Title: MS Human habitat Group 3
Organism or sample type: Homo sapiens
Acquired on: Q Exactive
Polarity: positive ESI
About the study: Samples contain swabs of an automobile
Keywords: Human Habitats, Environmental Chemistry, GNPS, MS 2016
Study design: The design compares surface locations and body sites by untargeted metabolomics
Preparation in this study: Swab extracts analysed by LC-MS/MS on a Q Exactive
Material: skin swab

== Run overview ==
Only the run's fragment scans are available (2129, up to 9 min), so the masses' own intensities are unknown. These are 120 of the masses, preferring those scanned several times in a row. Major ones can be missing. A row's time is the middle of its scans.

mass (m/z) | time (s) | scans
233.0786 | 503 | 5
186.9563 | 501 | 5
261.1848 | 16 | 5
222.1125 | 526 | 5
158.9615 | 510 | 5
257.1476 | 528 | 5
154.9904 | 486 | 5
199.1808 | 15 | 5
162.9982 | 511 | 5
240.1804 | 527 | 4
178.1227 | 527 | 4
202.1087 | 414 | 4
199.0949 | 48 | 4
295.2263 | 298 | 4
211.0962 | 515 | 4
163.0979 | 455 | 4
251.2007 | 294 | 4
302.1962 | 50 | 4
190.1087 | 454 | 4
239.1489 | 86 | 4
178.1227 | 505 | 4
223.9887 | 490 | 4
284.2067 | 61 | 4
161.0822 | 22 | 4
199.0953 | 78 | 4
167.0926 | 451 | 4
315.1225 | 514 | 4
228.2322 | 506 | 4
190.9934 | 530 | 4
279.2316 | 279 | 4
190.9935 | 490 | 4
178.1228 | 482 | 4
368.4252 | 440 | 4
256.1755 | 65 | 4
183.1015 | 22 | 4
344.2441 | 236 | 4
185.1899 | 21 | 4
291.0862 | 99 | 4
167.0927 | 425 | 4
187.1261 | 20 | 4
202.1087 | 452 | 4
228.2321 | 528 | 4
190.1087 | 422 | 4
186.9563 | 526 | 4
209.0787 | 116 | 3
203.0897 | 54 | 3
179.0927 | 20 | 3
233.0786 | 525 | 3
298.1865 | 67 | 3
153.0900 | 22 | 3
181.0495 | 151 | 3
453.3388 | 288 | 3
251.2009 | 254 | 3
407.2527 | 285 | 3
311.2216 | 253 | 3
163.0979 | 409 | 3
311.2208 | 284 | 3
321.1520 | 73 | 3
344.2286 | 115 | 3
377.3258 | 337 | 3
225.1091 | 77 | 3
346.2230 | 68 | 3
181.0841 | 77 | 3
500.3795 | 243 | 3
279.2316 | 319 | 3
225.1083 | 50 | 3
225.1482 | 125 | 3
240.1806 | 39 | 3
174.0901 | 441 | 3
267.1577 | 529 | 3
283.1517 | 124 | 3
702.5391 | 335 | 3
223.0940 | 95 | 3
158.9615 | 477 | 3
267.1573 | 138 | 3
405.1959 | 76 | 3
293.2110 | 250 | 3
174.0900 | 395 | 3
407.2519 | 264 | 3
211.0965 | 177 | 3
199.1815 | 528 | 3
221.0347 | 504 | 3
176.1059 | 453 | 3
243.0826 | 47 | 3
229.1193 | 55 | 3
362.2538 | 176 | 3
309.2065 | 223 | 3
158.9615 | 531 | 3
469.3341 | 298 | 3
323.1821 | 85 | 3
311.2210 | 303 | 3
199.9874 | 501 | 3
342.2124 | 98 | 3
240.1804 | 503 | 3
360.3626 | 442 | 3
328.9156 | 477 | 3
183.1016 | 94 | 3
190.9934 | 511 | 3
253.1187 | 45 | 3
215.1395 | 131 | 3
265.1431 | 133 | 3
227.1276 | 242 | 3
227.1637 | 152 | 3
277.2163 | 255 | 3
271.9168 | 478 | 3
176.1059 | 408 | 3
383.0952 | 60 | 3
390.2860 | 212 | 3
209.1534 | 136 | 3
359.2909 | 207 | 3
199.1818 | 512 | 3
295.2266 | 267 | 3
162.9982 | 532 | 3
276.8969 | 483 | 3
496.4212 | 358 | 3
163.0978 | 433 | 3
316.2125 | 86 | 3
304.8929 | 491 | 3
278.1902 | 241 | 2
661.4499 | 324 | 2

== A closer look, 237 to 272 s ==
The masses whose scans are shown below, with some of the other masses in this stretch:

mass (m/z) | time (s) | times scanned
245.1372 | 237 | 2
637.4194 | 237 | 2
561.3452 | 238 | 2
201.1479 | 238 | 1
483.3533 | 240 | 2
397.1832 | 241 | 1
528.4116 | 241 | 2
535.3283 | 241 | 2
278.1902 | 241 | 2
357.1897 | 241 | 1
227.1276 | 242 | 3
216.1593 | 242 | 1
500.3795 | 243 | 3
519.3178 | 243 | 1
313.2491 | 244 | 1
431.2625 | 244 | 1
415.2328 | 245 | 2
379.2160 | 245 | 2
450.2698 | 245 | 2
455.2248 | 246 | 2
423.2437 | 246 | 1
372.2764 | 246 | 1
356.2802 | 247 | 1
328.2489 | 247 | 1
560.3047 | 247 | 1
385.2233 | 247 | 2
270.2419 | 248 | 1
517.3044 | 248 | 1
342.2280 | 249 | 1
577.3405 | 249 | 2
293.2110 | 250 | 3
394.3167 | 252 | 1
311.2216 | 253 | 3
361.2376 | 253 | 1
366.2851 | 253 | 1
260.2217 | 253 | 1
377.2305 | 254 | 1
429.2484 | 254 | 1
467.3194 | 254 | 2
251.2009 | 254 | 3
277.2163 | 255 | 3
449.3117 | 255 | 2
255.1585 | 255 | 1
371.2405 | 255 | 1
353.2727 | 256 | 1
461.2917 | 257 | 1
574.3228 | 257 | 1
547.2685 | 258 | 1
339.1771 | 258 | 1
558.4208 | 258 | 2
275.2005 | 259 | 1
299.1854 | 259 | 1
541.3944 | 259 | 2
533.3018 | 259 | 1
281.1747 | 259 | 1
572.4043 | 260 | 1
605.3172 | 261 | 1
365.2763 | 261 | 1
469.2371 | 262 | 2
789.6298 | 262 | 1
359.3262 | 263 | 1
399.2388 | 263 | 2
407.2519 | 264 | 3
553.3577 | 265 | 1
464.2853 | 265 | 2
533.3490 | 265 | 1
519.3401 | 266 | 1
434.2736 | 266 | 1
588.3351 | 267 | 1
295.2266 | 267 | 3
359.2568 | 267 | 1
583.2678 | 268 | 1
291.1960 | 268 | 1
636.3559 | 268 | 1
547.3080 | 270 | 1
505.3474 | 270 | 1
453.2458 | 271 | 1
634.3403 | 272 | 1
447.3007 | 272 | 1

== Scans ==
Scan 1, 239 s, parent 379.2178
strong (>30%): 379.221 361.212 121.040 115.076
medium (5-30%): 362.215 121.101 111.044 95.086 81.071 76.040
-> Fragments with one fitting formula: 121.101 C9H13+, 115.076 C6H11O2+, 111.044 C6H7O2+, 95.086 C7H11+, 81.071 C6H9+, 76.040 C2H6NO2+. Formula: undetermined. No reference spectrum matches.

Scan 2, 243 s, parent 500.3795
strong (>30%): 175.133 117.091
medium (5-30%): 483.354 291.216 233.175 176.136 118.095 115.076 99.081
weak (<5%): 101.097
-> [M+NH4]+ of C24H50O9, probably PPG (8), CC(O)COC(C)COC(C)COC(C)COC(C)COC(C)COC(C)COC(C)CO. Confidence 0.77. Class: Organooxygen compounds.
Peak formulas, by exact mass: 99.081 = C6H11O+; 101.097 = C6H13O+; 115.076 = C6H11O2+; 117.091 = C6H13O2+; 175.133 = C9H19O3+; 233.175 = C12H25O4+; 483.354 = C24H51O9+ (NH3 lost)
Candidates for C24H50O9 [M+NH4]+, with the chance of each: PPG (8), CC(O)COC(C)COC(C)COC(C)COC(C)COC(C)COC(C)COC(C)CO, p=77%; OCCCOCCCOCCCOCCCOCCCOCCCOCCCOCCCO, p=5%; CC(O)COC(C)COC(C)COC(C)COCC(C)OCC(C)OCC(C)OCC(C)O, p=4%; none of these, p=14%

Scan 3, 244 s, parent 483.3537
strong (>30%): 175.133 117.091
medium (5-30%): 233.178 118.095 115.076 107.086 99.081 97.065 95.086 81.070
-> Comes out with scan 2, and together they fit one molecule, C24H50O9, as [M+NH4]+ there and [M+H]+ here. [M+H]+ of C24H50O9; probably PPG (8), CC(O)COC(C)COC(C)COC(C)COC(C)COC(C)COC(C)COC(C)CO or a near isomer. Confidence 0.88. Class: Organooxygen compounds.
Peak formulas, by exact mass: 81.070 = C6H9+; 95.086 = C7H11+; 97.065 = C6H9O+; 99.081 = C6H11O+; 107.086 = C8H11+; 115.076 = C6H11O2+; 117.091 = C6H13O2+; 175.133 = C9H19O3+
Candidates for C24H50O9 [M+H]+, with the chance of each: PPG (8), CC(O)COC(C)COC(C)COC(C)COC(C)COC(C)COC(C)COC(C)CO, p=32%; CC(O)COC(C)COC(C)COC(C)COCC(C)OCC(C)OCC(C)OCC(C)O, p=6%; none of these, p=62%

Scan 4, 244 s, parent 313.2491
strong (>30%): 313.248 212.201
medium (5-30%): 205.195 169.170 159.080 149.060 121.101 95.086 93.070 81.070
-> Ranked ion formulas (unconfirmed): C17H33N2O3+, score 0.89. If right, neutral C17H32N2O3, [M+H]+. If C17H33N2O3+: peaks explained: 212.201 C13H26NO+, 205.195 C15H25+, 169.170 C10H21N2+, 159.080 C11H11O+, 149.060 C9H9O2+, 121.101 C9H13+, 95.086 C7H11+, 93.070 C7H9+, 81.070 C6H9+. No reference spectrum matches.

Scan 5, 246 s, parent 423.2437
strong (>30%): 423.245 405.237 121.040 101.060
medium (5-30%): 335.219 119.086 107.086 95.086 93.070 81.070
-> Fragments with one fitting formula: 119.086 C9H11+, 107.086 C8H11+, 101.060 C5H9O2+, 95.086 C7H11+, 93.070 C7H9+, 81.070 C6H9+. Formula: undetermined. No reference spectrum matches.

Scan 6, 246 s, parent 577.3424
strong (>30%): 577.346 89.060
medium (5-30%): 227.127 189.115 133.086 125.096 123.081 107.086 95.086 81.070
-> Fragments with one fitting formula: 107.086 C8H11+, 95.086 C7H11+, 89.060 C4H9O2+, 81.070 C6H9+. Commonly read as 89.060 (polyethylene glycol unit), though other structures fit. Formula: undetermined. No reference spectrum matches.

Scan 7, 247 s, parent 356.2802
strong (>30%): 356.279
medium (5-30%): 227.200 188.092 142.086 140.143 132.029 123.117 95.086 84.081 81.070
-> Tentative composition C20H38NO4+. Confidence 0.80.
Peak formulas, by exact mass: 81.070 = C6H9+; 84.081 = C5H10N+; 95.086 = C7H11+; 123.117 = C9H15+; 132.029 = C4H6NO4+; 140.143 = C9H18N+; 142.086 = C7H12NO2+; 188.092 = C8H14NO4+; 227.200 = C14H27O2+; 356.279 = precursor

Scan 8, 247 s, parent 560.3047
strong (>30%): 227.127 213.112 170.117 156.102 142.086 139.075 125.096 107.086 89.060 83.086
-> Fragments with one fitting formula: 125.096 C8H13O+, 107.086 C8H11+, 89.060 C4H9O2+, 83.086 C6H11+. Commonly read as 89.060 (polyethylene glycol unit), though other structures fit. Ranked ion formulas (unconfirmed): C27H46NO11+, score 0.26. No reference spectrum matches.

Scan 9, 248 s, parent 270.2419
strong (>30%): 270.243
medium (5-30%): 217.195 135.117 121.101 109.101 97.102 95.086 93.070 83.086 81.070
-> Composition C16H32NO2+; not identified further. Confidence 0.99.
Peak formulas, by exact mass: 81.070 = C6H9+; 83.086 = C6H11+; 93.070 = C7H9+; 95.086 = C7H11+; 97.102 = C7H13+; 109.101 = C8H13+; 121.101 = C9H13+; 135.117 = C10H15+; 217.195 = C16H25+ (2 H2O + NH3 lost); 270.243 = precursor

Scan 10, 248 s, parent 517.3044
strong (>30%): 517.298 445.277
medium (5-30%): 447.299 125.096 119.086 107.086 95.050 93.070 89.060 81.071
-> Fragments with one fitting formula: 119.086 C9H11+, 107.086 C8H11+, 95.050 C6H7O+, 93.070 C7H9+, 89.060 C4H9O2+, 81.071 C6H9+. Commonly read as 89.060 (polyethylene glycol unit), though other structures fit. Formula: undetermined. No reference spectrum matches.

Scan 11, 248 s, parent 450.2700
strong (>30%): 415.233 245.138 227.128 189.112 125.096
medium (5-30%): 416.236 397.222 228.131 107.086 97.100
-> Tentative composition C21H40NO9+.
Peak formulas, by exact mass: 97.100 = C7H13+; 107.086 = C8H11+; 125.096 = C8H13O+; 189.112 = C9H17O4+; 227.128 = C12H19O4+; 245.138 = C12H21O5+; 397.222 = C21H33O7+ (2 H2O + NH3 lost); 415.233 = C21H35O8+ (H2O + NH3 lost)

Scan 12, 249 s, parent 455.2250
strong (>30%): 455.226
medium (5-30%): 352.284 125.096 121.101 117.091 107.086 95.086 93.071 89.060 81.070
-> Composition C21H36NaO9+; not identified further. This scan alone may not settle the call. Confidence 0.95.
Peak formulas, by exact mass: 81.070 = C6H9+; 89.060 = C4H9O2+; 95.086 = C7H11+; 107.086 = C8H11+; 117.091 = C6H13O2+; 121.101 = C9H13+; 125.096 = C8H13O+; 455.226 = precursor

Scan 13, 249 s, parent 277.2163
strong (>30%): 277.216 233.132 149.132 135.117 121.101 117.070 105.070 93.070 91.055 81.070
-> Fragments with one fitting formula: 149.132 C11H17+, 135.117 C10H15+, 121.101 C9H13+, 117.070 C9H9+, 105.070 C8H9+, 93.070 C7H9+, 91.055 C7H7+, 81.070 C6H9+. Commonly read as 91.055 (benzyl or tropylium), though other structures fit. Formula: undetermined. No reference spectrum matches.

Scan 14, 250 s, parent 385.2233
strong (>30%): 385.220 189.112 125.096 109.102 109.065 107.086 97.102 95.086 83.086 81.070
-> Tentative composition C20H33O7+. Another ion of the same compound would help confirm this. Confidence 0.84.
Peak formulas, by exact mass: 81.070 = C6H9+; 83.086 = C6H11+; 95.086 = C7H11+; 97.102 = C7H13+; 107.086 = C8H11+; 109.065 = C7H9O+; 109.102 = C8H13+; 125.096 = C8H13O+; 189.112 = C9H17O4+; 385.220 = precursor

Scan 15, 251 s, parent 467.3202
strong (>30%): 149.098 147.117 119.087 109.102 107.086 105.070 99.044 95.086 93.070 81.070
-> Fragments with one fitting formula: 147.117 C11H15+, 109.102 C8H13+, 107.086 C8H11+, 105.070 C8H9+, 99.044 C5H7O2+, 95.086 C7H11+, 93.070 C7H9+, 81.070 C6H9+. Formula: undetermined. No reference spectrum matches.

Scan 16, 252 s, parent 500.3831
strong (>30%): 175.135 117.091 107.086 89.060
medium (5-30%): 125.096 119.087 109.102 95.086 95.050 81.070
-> Fragments with one fitting formula: 117.091 C6H13O2+, 109.102 C8H13+, 107.086 C8H11+, 95.086 C7H11+, 95.050 C6H7O+, 89.060 C4H9O2+, 81.070 C6H9+. Commonly read as 89.060 (polyethylene glycol unit), though other structures fit. Formula: undetermined. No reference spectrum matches.

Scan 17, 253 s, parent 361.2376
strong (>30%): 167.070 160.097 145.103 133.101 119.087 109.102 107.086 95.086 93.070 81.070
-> Composition C22H33O4+; not identified further. This scan alone may not settle the call. Confidence 0.98.
Peak formulas, by exact mass: 81.070 = C6H9+; 93.070 = C7H9+; 95.086 = C7H11+; 107.086 = C8H11+; 109.102 = C8H13+; 167.070 = C9H11O3+

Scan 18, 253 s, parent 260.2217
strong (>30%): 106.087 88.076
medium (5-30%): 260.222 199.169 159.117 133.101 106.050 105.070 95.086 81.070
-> Ion C14H30NO3+, likely [M+H]+ of C14H29NO3; structure open. Confidence 0.90. Class: Fatty Acyls.
Peak formulas, by exact mass: 81.070 = C6H9+; 88.076 = C4H10NO+; 95.086 = C7H11+; 105.070 = C8H9+; 106.050 = C3H8NO3+; 106.087 = C4H12NO2+; 199.169 = C12H23O2+ (C2H7NO lost); 260.222 = precursor

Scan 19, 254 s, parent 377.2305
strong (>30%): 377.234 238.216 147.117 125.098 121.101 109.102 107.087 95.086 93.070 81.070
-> Composition C22H33O5+; not identified further.

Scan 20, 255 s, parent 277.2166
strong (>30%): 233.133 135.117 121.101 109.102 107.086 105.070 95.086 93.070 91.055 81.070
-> Fragments with one fitting formula: 135.117 C10H15+, 121.101 C9H13+, 109.102 C8H13+, 107.086 C8H11+, 105.070 C8H9+, 95.086 C7H11+, 93.070 C7H9+, 91.055 C7H7+, 81.070 C6H9+. Commonly read as 91.055 (benzyl or tropylium), though other structures fit. Formula: undetermined. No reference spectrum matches.

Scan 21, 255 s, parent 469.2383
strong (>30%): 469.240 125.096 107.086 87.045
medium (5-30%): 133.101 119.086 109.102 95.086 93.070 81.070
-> Tentative composition C22H38NaO9+.
Peak formulas, by exact mass: 81.070 = C6H9+; 87.045 = C4H7O2+; 93.070 = C7H9+; 95.086 = C7H11+; 107.086 = C8H11+; 109.102 = C8H13+; 119.086 = C9H11+; 125.096 = C8H13O+; 469.240 = precursor

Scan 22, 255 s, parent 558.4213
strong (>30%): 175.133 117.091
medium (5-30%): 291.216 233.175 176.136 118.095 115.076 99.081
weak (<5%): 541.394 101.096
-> Tentatively PPG (9), CC(O)COC(C)COC(C)COC(C)COC(C)COC(C)COC(C)COC(C)COC(C)CO (C27H56O10, [M+NH4]+). Confidence 0.67. Class: Organooxygen compounds.
Peak formulas, by exact mass: 99.081 = C6H11O+; 101.096 = C6H13O+; 115.076 = C6H11O2+; 117.091 = C6H13O2+; 175.133 = C9H19O3+; 233.175 = C12H25O4+; 291.216 = C15H31O5+
Candidates for C27H56O10 [M+NH4]+, with the chance of each: PPG (9), CC(O)COC(C)COC(C)COC(C)COC(C)COC(C)COC(C)COC(C)COC(C)CO, p=67%; none of these, p=33%

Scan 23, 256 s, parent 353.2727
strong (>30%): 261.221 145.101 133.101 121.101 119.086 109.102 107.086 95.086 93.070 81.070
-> Fragments with one fitting formula: 145.101 C11H13+, 121.101 C9H13+, 119.086 C9H11+, 109.102 C8H13+, 107.086 C8H11+, 95.086 C7H11+, 93.070 C7H9+, 81.070 C6H9+. Formula: undetermined. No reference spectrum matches.

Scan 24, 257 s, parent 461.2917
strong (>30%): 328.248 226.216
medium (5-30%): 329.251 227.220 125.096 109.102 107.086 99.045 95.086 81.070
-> Fragments with one fitting formula: 109.102 C8H13+, 107.086 C8H11+, 99.045 C5H7O2+, 95.086 C7H11+, 81.070 C6H9+. Formula: undetermined. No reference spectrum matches.

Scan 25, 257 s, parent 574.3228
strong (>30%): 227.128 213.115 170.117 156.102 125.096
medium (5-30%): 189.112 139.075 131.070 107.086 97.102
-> Ion C28H48NO11+, likely [M+H]+ of C28H47NO11; structure open. Confidence 0.90. Class: Glycerolipids.
Peak formulas, by exact mass: 97.102 = C7H13+; 107.086 = C8H11+; 125.096 = C8H13O+; 131.070 = C6H11O3+; 139.075 = C8H11O2+; 156.102 = C8H14NO2+; 170.117 = C9H16NO2+; 189.112 = C9H17O4+; 213.115 = C14H15NO+•; 227.128 = C12H19O4+

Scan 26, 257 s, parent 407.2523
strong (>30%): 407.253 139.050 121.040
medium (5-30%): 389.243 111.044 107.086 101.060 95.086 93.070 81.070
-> Mass differences fit H2O to 389.243. Ranked ion formulas (unconfirmed): C22H35N2O5+, score 0.61. If right, neutral C22H34N2O5, [M+H]+. If C22H35N2O5+: assigned product ions: 389.243 C22H33N2O4+, 139.050 C6H7N2O2+, 121.040 C6H5N2O+, 111.044 C6H7O2+, 107.086 C8H11+, 101.060 C5H9O2+, 95.086 C7H11+, 93.070 C7H9+, 81.070 C6H9+. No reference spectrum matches.

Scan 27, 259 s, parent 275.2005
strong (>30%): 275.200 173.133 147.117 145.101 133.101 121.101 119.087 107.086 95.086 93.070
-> Composition C18H27O2+; not identified further. Confidence 1.00. Class: Fatty Acyls.
Peak formulas, by exact mass: 93.070 = C7H9+; 95.086 = C7H11+; 107.086 = C8H11+; 121.101 = C9H13+; 145.101 = C11H13+; 147.117 = C11H15+; 173.133 = C13H17+; 275.200 = precursor

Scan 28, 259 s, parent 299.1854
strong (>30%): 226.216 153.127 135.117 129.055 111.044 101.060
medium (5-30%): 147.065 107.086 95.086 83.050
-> Composition C16H27O5+; not identified further. Confidence 1.00.
Peak formulas, by exact mass: 83.050 = C5H7O+; 95.086 = C7H11+; 101.060 = C5H9O2+; 107.086 = C8H11+; 111.044 = C6H7O2+; 129.055 = C6H9O3+; 135.117 = C10H15+; 147.065 = C6H11O4+; 153.127 = C10H17O+

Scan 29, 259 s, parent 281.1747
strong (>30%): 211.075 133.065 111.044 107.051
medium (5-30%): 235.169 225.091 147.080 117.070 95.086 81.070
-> Ion C16H25O4+, likely [M+H]+ of C16H24O4; structure open. Confidence 0.74.
Peak formulas, by exact mass: 81.070 = C6H9+; 95.086 = C7H11+; 111.044 = C6H7O2+; 117.070 = C9H9+; 133.065 = C9H9O+; 147.080 = C10H11O+; 235.169 = C15H23O2+ (CH2O2 lost)
Candidates for C16H24O4 [M+H]+, with the chance of each: CC1CCCC=CC2CC(O)CC2C(O)C=CC(=O)O1, p=14%; 10-(4-hydroxyphenoxy)decanoic acid, O=C(O)CCCCCCCCCOc1ccc(O)cc1, p=4%; none of these, p=82%

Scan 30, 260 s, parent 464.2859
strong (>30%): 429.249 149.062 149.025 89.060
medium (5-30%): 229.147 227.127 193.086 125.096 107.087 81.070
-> Tentative composition C22H42NO9+. Confidence 0.81.
Peak formulas, by exact mass: 81.070 = C6H9+; 89.060 = C4H9O2+; 125.096 = C8H13O+; 193.086 = C11H13O3+; 227.127 = C12H19O4+; 229.147 = C15H19NO+•; 429.249 = C22H37O8+ (H2O + NH3 lost)

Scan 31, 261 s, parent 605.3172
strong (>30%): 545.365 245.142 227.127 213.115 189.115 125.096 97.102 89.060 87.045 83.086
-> Fragments with one fitting formula: 97.102 C7H13+, 89.060 C4H9O2+, 87.045 C4H7O2+, 83.086 C6H11+. Commonly read as 89.060 (polyethylene glycol unit), though other structures fit. Formula: undetermined. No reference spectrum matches.

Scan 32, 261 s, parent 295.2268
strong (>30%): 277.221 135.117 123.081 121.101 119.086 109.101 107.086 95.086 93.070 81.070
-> Fragments with one fitting formula: 135.117 C10H15+, 121.101 C9H13+, 119.086 C9H11+, 109.101 C8H13+, 107.086 C8H11+, 95.086 C7H11+, 93.070 C7H9+, 81.070 C6H9+. Formula: undetermined. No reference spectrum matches.

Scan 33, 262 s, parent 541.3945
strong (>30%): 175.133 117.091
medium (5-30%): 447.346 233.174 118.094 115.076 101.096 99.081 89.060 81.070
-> Appears at about the same time as scan 22, and together they fit one molecule, C27H56O10, as [M+NH4]+ there and [M+H]+ here. Tentatively PPG (9), CC(O)COC(C)COC(C)COC(C)COC(C)COC(C)COC(C)COC(C)COC(C)CO (C27H56O10, [M+H]+). Confidence 0.65. Class: Organooxygen compounds.
Peak formulas, by exact mass: 81.070 = C6H9+; 89.060 = C4H9O2+; 99.081 = C6H11O+; 101.096 = C6H13O+; 115.076 = C6H11O2+; 117.091 = C6H13O2+; 175.133 = C9H19O3+; 233.174 = C12H25O4+
Candidates for C27H56O10 [M+H]+, with the chance of each: PPG (9), CC(O)COC(C)COC(C)COC(C)COC(C)COC(C)COC(C)COC(C)COC(C)CO, p=65%; none of these, p=35%

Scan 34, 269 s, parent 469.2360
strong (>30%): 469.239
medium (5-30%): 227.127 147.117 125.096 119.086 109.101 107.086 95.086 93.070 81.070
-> Fragments with one fitting formula: 147.117 C11H15+, 119.086 C9H11+, 109.101 C8H13+, 107.086 C8H11+, 95.086 C7H11+, 93.070 C7H9+, 81.070 C6H9+. Formula: undetermined. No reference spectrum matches. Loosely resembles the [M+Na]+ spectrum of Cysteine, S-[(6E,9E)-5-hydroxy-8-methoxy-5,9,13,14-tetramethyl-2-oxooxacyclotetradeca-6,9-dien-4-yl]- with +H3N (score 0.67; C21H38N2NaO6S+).

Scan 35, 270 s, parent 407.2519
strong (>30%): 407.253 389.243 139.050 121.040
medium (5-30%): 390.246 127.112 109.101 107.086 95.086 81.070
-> Tentative composition C22H35N2O5+. This scan alone may not settle the call. Confidence 0.70.
Peak formulas, by exact mass: 81.070 = C6H9+; 95.086 = C7H11+; 107.086 = C8H11+; 109.101 = C8H13+; 121.040 = C6H5N2O+; 127.112 = C8H15O+; 139.050 = C6H7N2O2+; 389.243 = C22H33N2O4+ (H2O lost); 407.253 = precursor
Candidates for C22H34N2O5 [M+H]+, with the chance of each: O=C(O)CCCCCCCCCCCCCCC(=O)Nc1ncccc1C(=O)O (in silico), p=11%; none of these, p=89%

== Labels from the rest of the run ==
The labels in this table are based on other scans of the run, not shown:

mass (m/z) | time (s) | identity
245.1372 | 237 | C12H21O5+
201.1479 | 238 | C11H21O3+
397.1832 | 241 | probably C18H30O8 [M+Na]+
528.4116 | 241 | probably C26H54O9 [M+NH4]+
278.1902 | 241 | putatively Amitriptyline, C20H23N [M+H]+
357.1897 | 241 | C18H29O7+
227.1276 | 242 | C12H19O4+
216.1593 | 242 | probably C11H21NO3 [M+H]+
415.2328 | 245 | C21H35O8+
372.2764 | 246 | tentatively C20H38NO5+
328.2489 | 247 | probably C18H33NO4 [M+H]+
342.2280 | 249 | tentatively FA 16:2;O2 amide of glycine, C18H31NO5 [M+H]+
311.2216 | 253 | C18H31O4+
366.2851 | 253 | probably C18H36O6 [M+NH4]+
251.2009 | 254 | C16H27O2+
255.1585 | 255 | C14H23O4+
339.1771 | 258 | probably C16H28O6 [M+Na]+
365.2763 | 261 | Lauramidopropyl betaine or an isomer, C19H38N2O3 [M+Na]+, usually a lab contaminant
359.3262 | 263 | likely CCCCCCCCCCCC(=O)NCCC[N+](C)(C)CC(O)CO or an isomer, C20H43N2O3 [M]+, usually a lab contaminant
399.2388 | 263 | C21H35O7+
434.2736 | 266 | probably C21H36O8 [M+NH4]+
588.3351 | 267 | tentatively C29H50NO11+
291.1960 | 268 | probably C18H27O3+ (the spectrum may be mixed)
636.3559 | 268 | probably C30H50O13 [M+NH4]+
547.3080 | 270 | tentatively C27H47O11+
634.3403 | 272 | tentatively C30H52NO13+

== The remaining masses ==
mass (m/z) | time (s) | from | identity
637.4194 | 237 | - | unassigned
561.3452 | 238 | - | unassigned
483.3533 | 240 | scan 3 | likely PPG (8) or an isomer, C24H50O9 [M+H]+, usually a lab contaminant
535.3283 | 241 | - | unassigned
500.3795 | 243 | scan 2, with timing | probably [M+NH4]+ of the molecule that gives 483.3533 (likely PPG (8) or an isomer), usually a lab contaminant
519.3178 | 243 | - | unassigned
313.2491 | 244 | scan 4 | unassigned
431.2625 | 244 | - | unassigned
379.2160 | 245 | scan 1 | unassigned
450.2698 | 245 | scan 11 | tentatively C21H40NO9+
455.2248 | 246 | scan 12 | probably C21H36NaO9+
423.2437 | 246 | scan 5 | unassigned
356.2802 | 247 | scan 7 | tentatively C20H38NO4+
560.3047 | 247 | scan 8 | unassigned
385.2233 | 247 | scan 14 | tentatively C20H33O7+
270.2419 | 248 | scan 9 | C16H32NO2+
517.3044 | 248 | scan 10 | unassigned
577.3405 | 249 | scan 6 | unassigned
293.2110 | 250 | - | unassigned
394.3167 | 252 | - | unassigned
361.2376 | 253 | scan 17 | probably C22H33O4+
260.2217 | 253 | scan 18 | probably C14H29NO3 [M+H]+
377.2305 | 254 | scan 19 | probably C22H33O5+
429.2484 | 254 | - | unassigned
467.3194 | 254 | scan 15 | unassigned
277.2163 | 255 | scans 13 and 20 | unassigned
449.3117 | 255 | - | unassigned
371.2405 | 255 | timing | probably [M+Na]+ of the molecule that gives 366.2851 (C18H36O6)
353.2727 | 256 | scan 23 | unassigned
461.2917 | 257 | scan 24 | unassigned
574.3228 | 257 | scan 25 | probably C28H47NO11 [M+H]+
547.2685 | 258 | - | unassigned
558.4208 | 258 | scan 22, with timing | probably [M+NH4]+ of the molecule that gives 541.3944 (tentatively PPG (9)), usually a lab contaminant
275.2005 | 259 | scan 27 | C18H27O2+
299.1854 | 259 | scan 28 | C16H27O5+
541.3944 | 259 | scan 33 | tentatively PPG (9), C27H56O10 [M+H]+, usually a lab contaminant
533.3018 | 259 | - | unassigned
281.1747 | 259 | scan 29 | probably C16H24O4 [M+H]+
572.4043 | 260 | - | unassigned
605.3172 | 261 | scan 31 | unassigned
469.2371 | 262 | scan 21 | tentatively C22H38NaO9+
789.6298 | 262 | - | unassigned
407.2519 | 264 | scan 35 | tentatively C22H35N2O5+
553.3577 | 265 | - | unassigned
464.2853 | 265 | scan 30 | tentatively C22H42NO9+
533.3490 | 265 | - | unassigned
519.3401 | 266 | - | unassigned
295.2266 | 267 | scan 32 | unassigned
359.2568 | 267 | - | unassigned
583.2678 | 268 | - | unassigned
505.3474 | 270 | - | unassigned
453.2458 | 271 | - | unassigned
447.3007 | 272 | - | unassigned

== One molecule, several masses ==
- At 240 s, 2 masses probably come from one molecule, likely PPG (8) or an isomer (C24H50O9), usually a lab contaminant: 483.3533 [M+H]+ and 500.3795 [M+NH4]+.
- At 253 s, 2 masses probably come from one molecule, C18H36O6: 366.2851 [M+NH4]+ and 371.2405 [M+Na]+.
- At 259 s, 2 masses probably come from one molecule, tentatively PPG (9) (C27H56O10), usually a lab contaminant: 541.3944 [M+H]+ and 558.4208 [M+NH4]+.